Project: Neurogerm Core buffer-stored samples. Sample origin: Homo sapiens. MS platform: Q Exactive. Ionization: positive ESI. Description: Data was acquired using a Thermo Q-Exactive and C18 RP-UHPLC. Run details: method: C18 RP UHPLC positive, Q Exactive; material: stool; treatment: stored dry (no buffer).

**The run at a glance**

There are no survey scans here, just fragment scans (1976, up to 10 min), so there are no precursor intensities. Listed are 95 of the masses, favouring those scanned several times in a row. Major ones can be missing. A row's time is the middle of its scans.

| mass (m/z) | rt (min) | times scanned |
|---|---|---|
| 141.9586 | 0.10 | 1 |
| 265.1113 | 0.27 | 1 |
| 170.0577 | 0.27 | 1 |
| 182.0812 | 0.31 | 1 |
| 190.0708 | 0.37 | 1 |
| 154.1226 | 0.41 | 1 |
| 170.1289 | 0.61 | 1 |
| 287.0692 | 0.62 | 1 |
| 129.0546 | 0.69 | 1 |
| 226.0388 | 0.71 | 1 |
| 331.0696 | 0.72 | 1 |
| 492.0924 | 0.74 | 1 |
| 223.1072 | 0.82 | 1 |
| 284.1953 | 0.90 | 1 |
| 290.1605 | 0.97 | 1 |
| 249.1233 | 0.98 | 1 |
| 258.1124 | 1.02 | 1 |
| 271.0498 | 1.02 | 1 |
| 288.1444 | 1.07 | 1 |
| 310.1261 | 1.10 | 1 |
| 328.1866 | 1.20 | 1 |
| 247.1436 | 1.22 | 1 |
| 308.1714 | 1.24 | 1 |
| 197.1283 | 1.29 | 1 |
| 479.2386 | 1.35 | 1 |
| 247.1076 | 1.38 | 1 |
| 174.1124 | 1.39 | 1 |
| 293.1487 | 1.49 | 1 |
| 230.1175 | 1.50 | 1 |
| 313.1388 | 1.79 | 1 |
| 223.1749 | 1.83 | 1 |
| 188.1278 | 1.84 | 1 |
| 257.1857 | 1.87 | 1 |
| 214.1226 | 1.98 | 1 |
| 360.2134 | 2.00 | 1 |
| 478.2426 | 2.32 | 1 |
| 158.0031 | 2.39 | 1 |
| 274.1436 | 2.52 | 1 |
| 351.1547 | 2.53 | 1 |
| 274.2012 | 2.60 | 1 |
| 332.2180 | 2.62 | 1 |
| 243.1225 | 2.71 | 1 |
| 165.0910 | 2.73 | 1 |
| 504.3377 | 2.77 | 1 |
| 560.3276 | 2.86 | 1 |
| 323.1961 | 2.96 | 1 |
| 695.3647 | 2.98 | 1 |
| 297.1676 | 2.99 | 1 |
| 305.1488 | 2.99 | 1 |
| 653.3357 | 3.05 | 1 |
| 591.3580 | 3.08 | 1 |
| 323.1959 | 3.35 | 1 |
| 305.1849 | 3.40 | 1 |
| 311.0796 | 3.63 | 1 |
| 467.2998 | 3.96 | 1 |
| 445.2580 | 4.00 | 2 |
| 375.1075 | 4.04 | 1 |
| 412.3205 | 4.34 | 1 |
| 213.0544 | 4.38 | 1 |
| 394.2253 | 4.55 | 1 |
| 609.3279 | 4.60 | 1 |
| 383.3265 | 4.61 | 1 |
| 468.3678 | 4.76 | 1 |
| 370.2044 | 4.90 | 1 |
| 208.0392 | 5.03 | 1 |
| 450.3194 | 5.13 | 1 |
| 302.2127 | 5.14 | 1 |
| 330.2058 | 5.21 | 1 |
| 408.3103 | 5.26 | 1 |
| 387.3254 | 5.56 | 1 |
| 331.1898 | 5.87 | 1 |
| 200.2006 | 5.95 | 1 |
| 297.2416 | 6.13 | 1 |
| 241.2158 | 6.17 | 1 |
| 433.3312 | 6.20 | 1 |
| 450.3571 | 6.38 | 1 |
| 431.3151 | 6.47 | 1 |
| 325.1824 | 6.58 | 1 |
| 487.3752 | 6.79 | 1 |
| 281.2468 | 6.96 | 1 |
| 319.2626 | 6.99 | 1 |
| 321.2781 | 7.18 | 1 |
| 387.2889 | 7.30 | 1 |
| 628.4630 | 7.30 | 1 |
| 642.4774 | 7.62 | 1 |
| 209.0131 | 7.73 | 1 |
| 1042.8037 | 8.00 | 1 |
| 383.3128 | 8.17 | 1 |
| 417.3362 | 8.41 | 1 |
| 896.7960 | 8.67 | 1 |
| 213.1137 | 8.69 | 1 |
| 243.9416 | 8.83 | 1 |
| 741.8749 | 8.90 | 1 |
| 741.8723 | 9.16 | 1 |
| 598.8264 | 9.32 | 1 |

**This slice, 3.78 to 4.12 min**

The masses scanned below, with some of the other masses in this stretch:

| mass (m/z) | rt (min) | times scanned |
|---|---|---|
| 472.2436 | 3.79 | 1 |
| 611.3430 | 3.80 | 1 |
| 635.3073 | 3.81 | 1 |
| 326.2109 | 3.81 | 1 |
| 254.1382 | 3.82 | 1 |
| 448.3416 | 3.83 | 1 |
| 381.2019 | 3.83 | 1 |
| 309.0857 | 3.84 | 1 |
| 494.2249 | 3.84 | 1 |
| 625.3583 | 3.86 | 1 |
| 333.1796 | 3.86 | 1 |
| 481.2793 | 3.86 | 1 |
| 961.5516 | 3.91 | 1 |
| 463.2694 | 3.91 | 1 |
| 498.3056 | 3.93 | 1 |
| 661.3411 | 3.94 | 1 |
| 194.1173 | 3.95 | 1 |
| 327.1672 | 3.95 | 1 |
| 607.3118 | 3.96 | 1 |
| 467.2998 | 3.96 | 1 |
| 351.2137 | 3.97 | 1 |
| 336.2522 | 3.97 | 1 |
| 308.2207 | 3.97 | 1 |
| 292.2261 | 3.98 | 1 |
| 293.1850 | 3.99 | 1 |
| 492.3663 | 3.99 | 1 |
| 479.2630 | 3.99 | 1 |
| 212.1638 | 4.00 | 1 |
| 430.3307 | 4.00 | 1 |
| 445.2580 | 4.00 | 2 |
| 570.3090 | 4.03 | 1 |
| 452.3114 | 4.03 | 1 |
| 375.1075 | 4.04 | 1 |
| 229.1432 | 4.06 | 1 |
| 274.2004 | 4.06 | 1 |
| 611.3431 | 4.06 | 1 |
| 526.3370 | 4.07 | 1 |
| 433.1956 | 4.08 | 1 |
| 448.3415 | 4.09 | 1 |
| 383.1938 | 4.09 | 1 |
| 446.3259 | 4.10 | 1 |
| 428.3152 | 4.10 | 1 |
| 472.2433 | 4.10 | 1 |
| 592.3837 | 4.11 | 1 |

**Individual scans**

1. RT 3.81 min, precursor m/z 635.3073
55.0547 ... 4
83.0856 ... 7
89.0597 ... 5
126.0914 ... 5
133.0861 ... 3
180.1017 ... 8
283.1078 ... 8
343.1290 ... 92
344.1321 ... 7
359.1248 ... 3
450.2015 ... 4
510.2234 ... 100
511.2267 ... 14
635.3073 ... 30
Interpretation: Ion C34H43N4O8+, likely [M+H]+ of C34H42N4O8; structure open. Confidence 0.97.
Assigned peaks: m/z 55.0547 C4H7+; m/z 83.0856 C6H11+; m/z 126.0914 C7H12NO+; m/z 180.1017 C10H14NO2+; m/z 283.1078 C16H15N2O3+; m/z 343.1290 C18H19N2O5+; m/z 450.2015 C25H28N3O5+; m/z 510.2234 C27H32N3O7+; m/z 635.3073 C34H43N4O8+ (precursor)

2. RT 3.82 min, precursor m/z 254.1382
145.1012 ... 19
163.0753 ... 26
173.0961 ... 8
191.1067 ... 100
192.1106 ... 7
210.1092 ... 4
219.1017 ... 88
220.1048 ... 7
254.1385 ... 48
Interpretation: [M+NH4]+ of C13H16O4: Ibuprofen carboxy acid, CC(Cc1ccc(C(C)C(=O)O)cc1)C(=O)O. Confidence 0.92. Class: Phenylpropanoic acids.
Candidates for C13H16O4 [M+NH4]+, with the chance of each: Ibuprofen carboxy acid, CC(Cc1ccc(C(C)C(=O)O)cc1)C(=O)O, p=92%; other, p=8%
Assigned peaks: m/z 145.1012 C11H13+; m/z 163.0753 C10H11O2+ (C3H9NO2 lost); m/z 173.0961 C12H13O+; m/z 191.1067 C12H15O2+ (CH5NO2 lost); m/z 219.1017 C13H15O3+ (H2O + NH3 lost); m/z 254.1385 C13H20NO4+ (precursor)

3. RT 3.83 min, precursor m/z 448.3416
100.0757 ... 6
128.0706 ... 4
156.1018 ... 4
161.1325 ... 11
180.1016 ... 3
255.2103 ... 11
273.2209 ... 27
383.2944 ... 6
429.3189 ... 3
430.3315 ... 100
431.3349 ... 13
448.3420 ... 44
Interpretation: Composition C27H46NO4+; not identified further. Confidence 1.00. Class: Steroids and steroid derivatives.
Assigned peaks: m/z 100.0757 C5H10NO+; m/z 128.0706 C6H10NO2+; m/z 161.1325 C12H17+; m/z 255.2103 C19H27+; m/z 273.2209 C19H29O+; m/z 383.2944 C26H39O2+; m/z 430.3315 C27H44NO3+ (H2O lost); m/z 448.3420 C27H46NO4+ (precursor)

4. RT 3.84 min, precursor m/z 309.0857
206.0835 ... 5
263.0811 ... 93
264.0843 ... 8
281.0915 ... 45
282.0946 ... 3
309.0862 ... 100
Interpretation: Likely Flazin, O=C(O)c1cc2c([nH]c3ccccc32)c(-c2ccc(CO)o2)n1 (C17H12N2O4, [M+H]+). Confidence 0.75.
Candidates for C17H12N2O4 [M+H]+, with the chance of each: Flazin, O=C(O)c1cc2c([nH]c3ccccc32)c(-c2ccc(CO)o2)n1, p=75%; other, p=25%
Assigned peaks: m/z 263.0811 C16H11N2O2+ (CH2O2 lost); m/z 281.0915 C16H13N2O3+ (CO lost); m/z 309.0862 C17H13N2O4+ (precursor)

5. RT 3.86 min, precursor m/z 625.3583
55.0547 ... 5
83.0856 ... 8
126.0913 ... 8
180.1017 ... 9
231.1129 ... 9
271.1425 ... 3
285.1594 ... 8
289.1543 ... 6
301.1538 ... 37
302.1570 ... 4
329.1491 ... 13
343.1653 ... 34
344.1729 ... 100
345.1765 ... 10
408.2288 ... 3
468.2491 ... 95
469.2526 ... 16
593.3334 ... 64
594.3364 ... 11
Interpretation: Ion C34H49N4O7+, likely [M+H]+ of C34H48N4O7; structure open. Confidence 0.98. Class: Tetrapyrroles and derivatives.
Assigned peaks: m/z 55.0547 C4H7+; m/z 83.0856 C6H11+; m/z 126.0913 C7H12NO+; m/z 180.1017 C10H14NO2+; m/z 231.1129 C13H15N2O2+; m/z 285.1594 C17H21N2O2+; m/z 289.1543 C16H21N2O3+; m/z 301.1538 C17H21N2O3+; m/z 329.1491 C18H21N2O4+; m/z 343.1653 C19H23N2O4+; m/z 344.1729 C19H24N2O4+•; m/z 468.2491 C26H34N3O5+; m/z 593.3334 C33H45N4O6+ (CH4O lost)

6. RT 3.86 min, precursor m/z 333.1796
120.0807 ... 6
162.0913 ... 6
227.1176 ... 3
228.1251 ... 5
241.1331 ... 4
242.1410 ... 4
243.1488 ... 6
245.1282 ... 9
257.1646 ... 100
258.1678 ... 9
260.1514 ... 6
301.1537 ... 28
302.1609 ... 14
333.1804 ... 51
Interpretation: Ion C18H25N2O4+, likely [M+H]+ of C18H24N2O4; structure open. Confidence 0.98.
Assigned peaks: m/z 120.0807 C8H10N+; m/z 162.0913 C10H12NO+; m/z 243.1488 C15H19N2O+ (C3H6O3 lost); m/z 245.1282 C14H17N2O2+ (C4H8O2 lost); m/z 257.1646 C16H21N2O+ (C2H4O3 lost); m/z 301.1537 C17H21N2O3+ (CH4O lost); m/z 333.1804 C18H25N2O4+ (precursor)

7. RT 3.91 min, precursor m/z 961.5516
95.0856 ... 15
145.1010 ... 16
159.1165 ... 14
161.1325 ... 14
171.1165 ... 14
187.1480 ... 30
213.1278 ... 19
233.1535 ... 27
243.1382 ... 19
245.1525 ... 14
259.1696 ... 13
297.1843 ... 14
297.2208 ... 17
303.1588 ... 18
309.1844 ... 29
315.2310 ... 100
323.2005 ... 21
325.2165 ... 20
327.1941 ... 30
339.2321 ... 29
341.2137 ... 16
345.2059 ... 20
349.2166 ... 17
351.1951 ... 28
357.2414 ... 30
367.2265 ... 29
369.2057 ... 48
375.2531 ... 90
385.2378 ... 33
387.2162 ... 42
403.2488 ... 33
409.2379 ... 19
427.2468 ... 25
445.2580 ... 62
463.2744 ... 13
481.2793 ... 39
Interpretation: Small ions: 171.1165 C13H15+, 161.1325 C12H17+, 159.1165 C12H15+, 145.1010 C11H13+, 95.0856 C7H11+. Formula: undetermined. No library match.

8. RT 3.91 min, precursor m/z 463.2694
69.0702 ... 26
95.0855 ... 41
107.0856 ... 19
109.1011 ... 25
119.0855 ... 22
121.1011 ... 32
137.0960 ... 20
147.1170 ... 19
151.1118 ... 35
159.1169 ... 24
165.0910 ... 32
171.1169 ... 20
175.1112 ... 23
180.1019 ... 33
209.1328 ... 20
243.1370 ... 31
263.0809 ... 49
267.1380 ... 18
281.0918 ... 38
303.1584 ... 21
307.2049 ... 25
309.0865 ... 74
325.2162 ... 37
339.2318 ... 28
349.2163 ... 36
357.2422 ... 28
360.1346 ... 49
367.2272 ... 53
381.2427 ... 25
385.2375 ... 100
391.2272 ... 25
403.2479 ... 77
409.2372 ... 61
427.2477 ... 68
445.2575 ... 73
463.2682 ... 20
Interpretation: Composition C26H39O7+; not identified further. Confidence 0.98.
Assigned peaks: m/z 69.0702 C5H9+; m/z 95.0855 C7H11+; m/z 107.0856 C8H11+; m/z 109.1011 C8H13+; m/z 119.0855 C9H11+; m/z 121.1011 C9H13+; m/z 137.0960 C9H13O+; m/z 147.1170 C11H15+; m/z 151.1118 C10H15O+; m/z 159.1169 C12H15+; m/z 165.0910 C10H13O2+; m/z 171.1169 C13H15+; m/z 175.1112 C12H15O+; m/z 209.1328 C16H17+; m/z 243.1370 C16H19O2+; m/z 303.1584 C18H23O4+; m/z 325.2162 C22H29O2+; m/z 339.2318 C23H31O2+; m/z 349.2163 C24H29O2+; m/z 357.2422 C23H33O3+; m/z 367.2272 C24H31O3+; m/z 381.2427 C25H33O3+; m/z 385.2375 C24H33O4+ (C2H6O3 lost); m/z 391.2272 C26H31O3+; m/z 403.2479 C24H35O5+ (C2H4O2 lost); m/z 409.2372 C26H33O4+ (3 H2O lost); m/z 427.2477 C26H35O5+ (2 H2O lost); m/z 445.2575 C26H37O6+ (H2O lost); m/z 463.2682 C26H39O7+ (precursor)

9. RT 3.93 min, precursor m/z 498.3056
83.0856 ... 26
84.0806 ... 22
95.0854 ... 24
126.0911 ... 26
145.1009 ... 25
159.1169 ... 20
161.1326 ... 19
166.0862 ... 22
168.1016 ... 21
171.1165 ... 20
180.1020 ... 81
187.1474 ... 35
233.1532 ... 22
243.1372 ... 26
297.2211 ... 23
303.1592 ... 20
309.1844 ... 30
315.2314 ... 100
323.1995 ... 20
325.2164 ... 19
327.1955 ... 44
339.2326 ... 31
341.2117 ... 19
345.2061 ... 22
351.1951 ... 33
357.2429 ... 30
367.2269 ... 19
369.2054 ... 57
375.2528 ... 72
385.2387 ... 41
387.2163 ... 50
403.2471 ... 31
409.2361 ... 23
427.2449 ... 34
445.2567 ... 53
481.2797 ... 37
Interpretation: Composition C26H44NO8+; not identified further. Confidence 0.93.
Assigned peaks: m/z 83.0856 C6H11+; m/z 95.0854 C7H11+; m/z 145.1009 C11H13+; m/z 159.1169 C12H15+; m/z 161.1326 C12H17+; m/z 166.0862 C9H12NO2+; m/z 168.1016 C9H14NO2+; m/z 171.1165 C13H15+; m/z 180.1020 C10H14NO2+; m/z 187.1474 C14H19+; m/z 233.1532 C15H21O2+; m/z 243.1372 C16H19O2+; m/z 315.2314 C21H31O2+; m/z 339.2326 C23H31O2+; m/z 351.1951 C23H27O3+; m/z 357.2429 C23H33O3+; m/z 367.2269 C24H31O3+; m/z 369.2054 C23H29O4+; m/z 375.2528 C23H35O4+; m/z 385.2387 C24H33O4+; m/z 387.2163 C23H31O5+; m/z 403.2471 C24H35O5+; m/z 409.2361 C26H33O4+; m/z 445.2567 C26H37O6+ (2 H2O + NH3 lost); m/z 481.2797 C26H41O8+ (NH3 lost)

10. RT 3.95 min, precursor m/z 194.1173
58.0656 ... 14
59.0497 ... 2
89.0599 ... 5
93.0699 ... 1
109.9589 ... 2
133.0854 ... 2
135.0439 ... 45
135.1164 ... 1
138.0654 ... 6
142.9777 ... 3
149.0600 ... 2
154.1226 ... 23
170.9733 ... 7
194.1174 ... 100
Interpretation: Composition C11H16NO2+; not identified further. Confidence 0.97.
Candidates for C11H16NO2 [M]+, with the chance of each: (3-carboxyphenyl)methyl-trimethylazanium, C[N+](C)(C)Cc1cccc(C(=O)O)c1, p=8%; (4-carboxyphenyl)methyl-trimethylazanium, C[N+](C)(C)Cc1ccc(C(=O)O)cc1, p=5%; other, p=87%
Assigned peaks: m/z 58.0656 C3H8N+; m/z 59.0497 C3H7O+; m/z 135.0439 C8H7O2+ (C3H9N lost); m/z 194.1174 C11H16NO2+ (precursor)

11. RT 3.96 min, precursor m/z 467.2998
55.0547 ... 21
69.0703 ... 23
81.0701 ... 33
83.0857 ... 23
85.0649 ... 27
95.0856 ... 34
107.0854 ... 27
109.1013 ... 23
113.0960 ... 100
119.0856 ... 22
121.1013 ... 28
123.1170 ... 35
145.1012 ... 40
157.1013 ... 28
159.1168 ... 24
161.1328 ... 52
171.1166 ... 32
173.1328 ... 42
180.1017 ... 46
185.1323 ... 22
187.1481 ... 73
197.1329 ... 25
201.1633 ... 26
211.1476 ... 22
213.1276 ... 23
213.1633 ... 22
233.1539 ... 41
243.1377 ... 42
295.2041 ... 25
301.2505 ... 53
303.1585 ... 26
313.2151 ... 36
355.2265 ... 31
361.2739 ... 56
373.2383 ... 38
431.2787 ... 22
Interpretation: Composition C26H43O7+; not identified further. Confidence 0.92.
Assigned peaks: m/z 55.0547 C4H7+; m/z 69.0703 C5H9+; m/z 81.0701 C6H9+; m/z 83.0857 C6H11+; m/z 85.0649 C5H9O+; m/z 95.0856 C7H11+; m/z 107.0854 C8H11+; m/z 109.1013 C8H13+; m/z 113.0960 C7H13O+; m/z 119.0856 C9H11+; m/z 121.1013 C9H13+; m/z 123.1170 C9H15+; m/z 145.1012 C11H13+; m/z 157.1013 C12H13+; m/z 159.1168 C12H15+; m/z 161.1328 C12H17+; m/z 171.1166 C13H15+; m/z 173.1328 C13H17+; m/z 185.1323 C14H17+; m/z 187.1481 C14H19+; m/z 197.1329 C15H17+; m/z 201.1633 C15H21+; m/z 211.1476 C16H19+; m/z 213.1276 C15H17O+; m/z 213.1633 C16H21+; m/z 233.1539 C15H21O2+; m/z 243.1377 C16H19O2+; m/z 355.2265 C23H31O3+; m/z 361.2739 C23H37O3+; m/z 373.2383 C23H33O4+; m/z 431.2787 C26H39O5+ (2 H2O lost)

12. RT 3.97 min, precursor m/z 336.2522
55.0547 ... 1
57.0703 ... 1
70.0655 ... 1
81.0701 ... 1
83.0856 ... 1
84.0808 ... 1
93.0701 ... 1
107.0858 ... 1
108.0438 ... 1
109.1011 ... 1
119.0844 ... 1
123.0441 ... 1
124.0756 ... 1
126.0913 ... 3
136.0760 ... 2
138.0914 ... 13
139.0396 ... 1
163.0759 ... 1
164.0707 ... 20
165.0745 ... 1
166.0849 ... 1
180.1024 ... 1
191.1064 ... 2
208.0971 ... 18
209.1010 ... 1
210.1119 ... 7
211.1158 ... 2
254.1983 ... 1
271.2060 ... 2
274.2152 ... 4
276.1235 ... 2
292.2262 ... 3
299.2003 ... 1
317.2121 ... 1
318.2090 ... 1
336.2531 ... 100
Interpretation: Ion C20H34NO3+, likely [M+H]+ of C20H33NO3; structure open. Confidence 0.72.
Assigned peaks: m/z 81.0701 C6H9+; m/z 83.0856 C6H11+; m/z 84.0808 C5H10N+; m/z 109.1011 C8H13+; m/z 124.0756 C7H10NO+; m/z 126.0913 C7H12NO+; m/z 136.0760 C8H10NO+; m/z 138.0914 C8H12NO+; m/z 139.0396 C7H7O3+; m/z 164.0707 C9H10NO2+; m/z 180.1024 C10H14NO2+; m/z 191.1064 C12H15O2+; m/z 208.0971 C11H14NO3+; m/z 210.1119 C11H16NO3+; m/z 271.2060 C19H27O+; m/z 274.2152 C18H28NO+ (C2H6O2 lost); m/z 292.2262 C18H30NO2+ (C2H4O lost); m/z 336.2531 C20H34NO3+ (precursor)

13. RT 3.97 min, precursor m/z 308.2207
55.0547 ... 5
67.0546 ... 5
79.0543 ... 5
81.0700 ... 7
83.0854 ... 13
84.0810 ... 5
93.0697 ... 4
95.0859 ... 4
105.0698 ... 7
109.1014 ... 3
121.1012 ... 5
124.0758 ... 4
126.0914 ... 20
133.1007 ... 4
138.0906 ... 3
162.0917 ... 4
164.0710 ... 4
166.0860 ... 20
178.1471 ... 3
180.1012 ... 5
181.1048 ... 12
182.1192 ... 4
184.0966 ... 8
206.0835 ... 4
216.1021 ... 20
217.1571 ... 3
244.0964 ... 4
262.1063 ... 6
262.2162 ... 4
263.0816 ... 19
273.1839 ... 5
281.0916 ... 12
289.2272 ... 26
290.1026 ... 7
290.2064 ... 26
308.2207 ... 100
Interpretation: Composition C18H30NO3+; not identified further. This scan alone may not settle the call.

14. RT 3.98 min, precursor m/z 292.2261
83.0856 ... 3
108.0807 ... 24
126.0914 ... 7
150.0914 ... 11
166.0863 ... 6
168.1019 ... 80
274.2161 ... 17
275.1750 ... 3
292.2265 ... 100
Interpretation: Composition C18H30NO2+; not identified further. Confidence 0.99.
Assigned peaks: m/z 108.0807 C7H10N+; m/z 126.0914 C7H12NO+; m/z 150.0914 C9H12NO+; m/z 166.0863 C9H12NO2+; m/z 168.1019 C9H14NO2+; m/z 274.2161 C18H28NO+ (H2O lost); m/z 292.2265 C18H30NO2+ (precursor)

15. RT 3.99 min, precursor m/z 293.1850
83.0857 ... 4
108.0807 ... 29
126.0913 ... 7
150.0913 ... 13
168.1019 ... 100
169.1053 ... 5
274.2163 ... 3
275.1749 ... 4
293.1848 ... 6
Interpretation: Composition C16H25N2O3+; not identified further. Confidence 0.98.
Assigned peaks: m/z 83.0857 C6H11+; m/z 108.0807 C7H10N+; m/z 126.0913 C7H12NO+; m/z 150.0913 C9H12NO+; m/z 168.1019 C9H14NO2+; m/z 293.1848 C16H25N2O3+ (precursor)

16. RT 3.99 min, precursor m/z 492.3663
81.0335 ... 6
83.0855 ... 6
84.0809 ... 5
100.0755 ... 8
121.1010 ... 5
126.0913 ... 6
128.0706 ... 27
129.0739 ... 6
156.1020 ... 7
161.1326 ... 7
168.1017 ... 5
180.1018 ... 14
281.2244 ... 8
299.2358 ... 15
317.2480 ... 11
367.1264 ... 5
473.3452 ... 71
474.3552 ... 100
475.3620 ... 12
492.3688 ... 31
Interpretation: Composition C29H50NO5+; not identified further.

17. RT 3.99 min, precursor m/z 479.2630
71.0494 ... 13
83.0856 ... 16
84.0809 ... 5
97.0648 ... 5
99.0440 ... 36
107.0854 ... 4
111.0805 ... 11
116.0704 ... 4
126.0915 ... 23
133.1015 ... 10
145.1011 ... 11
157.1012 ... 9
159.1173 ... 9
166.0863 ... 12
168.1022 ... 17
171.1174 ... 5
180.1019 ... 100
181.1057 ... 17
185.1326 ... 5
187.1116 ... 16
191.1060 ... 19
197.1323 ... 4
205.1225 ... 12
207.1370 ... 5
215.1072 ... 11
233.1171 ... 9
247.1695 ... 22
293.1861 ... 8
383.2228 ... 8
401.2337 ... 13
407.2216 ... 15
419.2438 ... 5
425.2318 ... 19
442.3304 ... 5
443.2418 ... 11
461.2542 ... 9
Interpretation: Tentative composition C24H40NaO8+. Another ion of the same compound would help confirm this. Confidence 0.89.
Assigned peaks: m/z 71.0494 C4H7O+; m/z 83.0856 C6H11+; m/z 97.0648 C6H9O+; m/z 99.0440 C5H7O2+; m/z 107.0854 C8H11+; m/z 111.0805 C7H11O+; m/z 133.1015 C10H13+; m/z 145.1011 C11H13+; m/z 157.1012 C12H13+; m/z 159.1173 C12H15+; m/z 171.1174 C13H15+; m/z 185.1326 C14H17+; m/z 187.1116 C13H15O+; m/z 191.1060 C12H15O2+; m/z 197.1323 C15H17+; m/z 205.1225 C13H17O2+; m/z 207.1370 C13H19O2+; m/z 215.1072 C14H15O2+; m/z 233.1171 C14H17O3+; m/z 247.1695 C16H23O2+; m/z 383.2228 C24H31O4+; m/z 401.2337 C24H33O5+; m/z 419.2438 C24H35O6+

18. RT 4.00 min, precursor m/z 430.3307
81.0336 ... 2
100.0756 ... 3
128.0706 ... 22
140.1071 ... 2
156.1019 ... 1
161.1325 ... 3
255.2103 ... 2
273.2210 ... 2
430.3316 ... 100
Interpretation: Composition C27H44NO3+; not identified further. Confidence 1.00.
Assigned peaks: m/z 81.0336 C5H5O+; m/z 100.0756 C5H10NO+; m/z 128.0706 C6H10NO2+; m/z 140.1071 C8H14NO+; m/z 156.1019 C8H14NO2+; m/z 161.1325 C12H17+; m/z 255.2103 C19H27+; m/z 273.2210 C19H29O+; m/z 430.3316 C27H44NO3+ (precursor)

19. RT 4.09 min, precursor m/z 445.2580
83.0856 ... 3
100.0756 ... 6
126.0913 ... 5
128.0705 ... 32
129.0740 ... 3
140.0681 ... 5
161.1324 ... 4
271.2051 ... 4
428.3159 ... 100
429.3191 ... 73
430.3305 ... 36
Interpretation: Tentative composition C26H37O6+. Another ion of the same compound would help confirm this. Much of the strong signal is not assigned to this ion.

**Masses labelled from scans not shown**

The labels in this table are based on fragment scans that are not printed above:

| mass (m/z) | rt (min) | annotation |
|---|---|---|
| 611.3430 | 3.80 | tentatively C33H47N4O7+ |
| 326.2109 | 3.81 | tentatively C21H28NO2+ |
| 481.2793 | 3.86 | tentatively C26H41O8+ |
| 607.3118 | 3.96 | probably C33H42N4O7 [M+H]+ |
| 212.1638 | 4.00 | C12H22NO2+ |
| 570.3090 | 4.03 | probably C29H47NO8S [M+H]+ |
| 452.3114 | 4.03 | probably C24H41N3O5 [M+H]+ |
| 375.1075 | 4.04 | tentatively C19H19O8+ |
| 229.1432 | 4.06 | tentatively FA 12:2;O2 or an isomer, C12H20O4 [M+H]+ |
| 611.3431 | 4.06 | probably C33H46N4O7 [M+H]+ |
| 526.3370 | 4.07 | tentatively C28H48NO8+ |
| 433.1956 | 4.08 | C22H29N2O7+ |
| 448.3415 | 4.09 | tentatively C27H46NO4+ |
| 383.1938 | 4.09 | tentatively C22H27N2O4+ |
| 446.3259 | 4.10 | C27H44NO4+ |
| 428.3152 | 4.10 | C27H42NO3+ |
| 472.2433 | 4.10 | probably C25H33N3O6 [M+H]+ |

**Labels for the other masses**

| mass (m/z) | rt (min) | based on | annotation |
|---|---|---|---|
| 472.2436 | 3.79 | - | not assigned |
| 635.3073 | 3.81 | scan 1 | probably C34H42N4O8 [M+H]+ |
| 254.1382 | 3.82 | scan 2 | Ibuprofen carboxy acid, C13H16O4 [M+NH4]+ |
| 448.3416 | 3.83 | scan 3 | C27H46NO4+ |
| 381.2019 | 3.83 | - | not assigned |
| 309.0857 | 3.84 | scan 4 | likely Flazin, C17H12N2O4 [M+H]+ |
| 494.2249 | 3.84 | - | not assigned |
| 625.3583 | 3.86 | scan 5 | probably C34H48N4O7 [M+H]+ |
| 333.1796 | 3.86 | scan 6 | probably C18H24N2O4 [M+H]+ |
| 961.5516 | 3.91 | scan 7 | not assigned |
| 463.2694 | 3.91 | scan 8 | C26H39O7+ |
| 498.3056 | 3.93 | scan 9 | C26H44NO8+ |
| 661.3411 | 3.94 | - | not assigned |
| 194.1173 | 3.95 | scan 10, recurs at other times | C11H16NO2+ (perhaps background, or a peak's tail) |
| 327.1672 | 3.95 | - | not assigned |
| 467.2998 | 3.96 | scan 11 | C26H43O7+ |
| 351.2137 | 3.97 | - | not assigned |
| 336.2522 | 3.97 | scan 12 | probably C20H33NO3 [M+H]+ |
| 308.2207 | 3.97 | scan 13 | probably C18H30NO3+ |
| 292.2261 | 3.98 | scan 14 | C18H30NO2+ |
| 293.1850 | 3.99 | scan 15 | C16H25N2O3+ |
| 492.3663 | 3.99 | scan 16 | probably C29H50NO5+ |
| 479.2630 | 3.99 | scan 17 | tentatively C24H40NaO8+ |
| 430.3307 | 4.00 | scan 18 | C27H44NO3+ |
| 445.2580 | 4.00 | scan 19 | tentatively C26H37O6+ (the spectrum may be mixed) |
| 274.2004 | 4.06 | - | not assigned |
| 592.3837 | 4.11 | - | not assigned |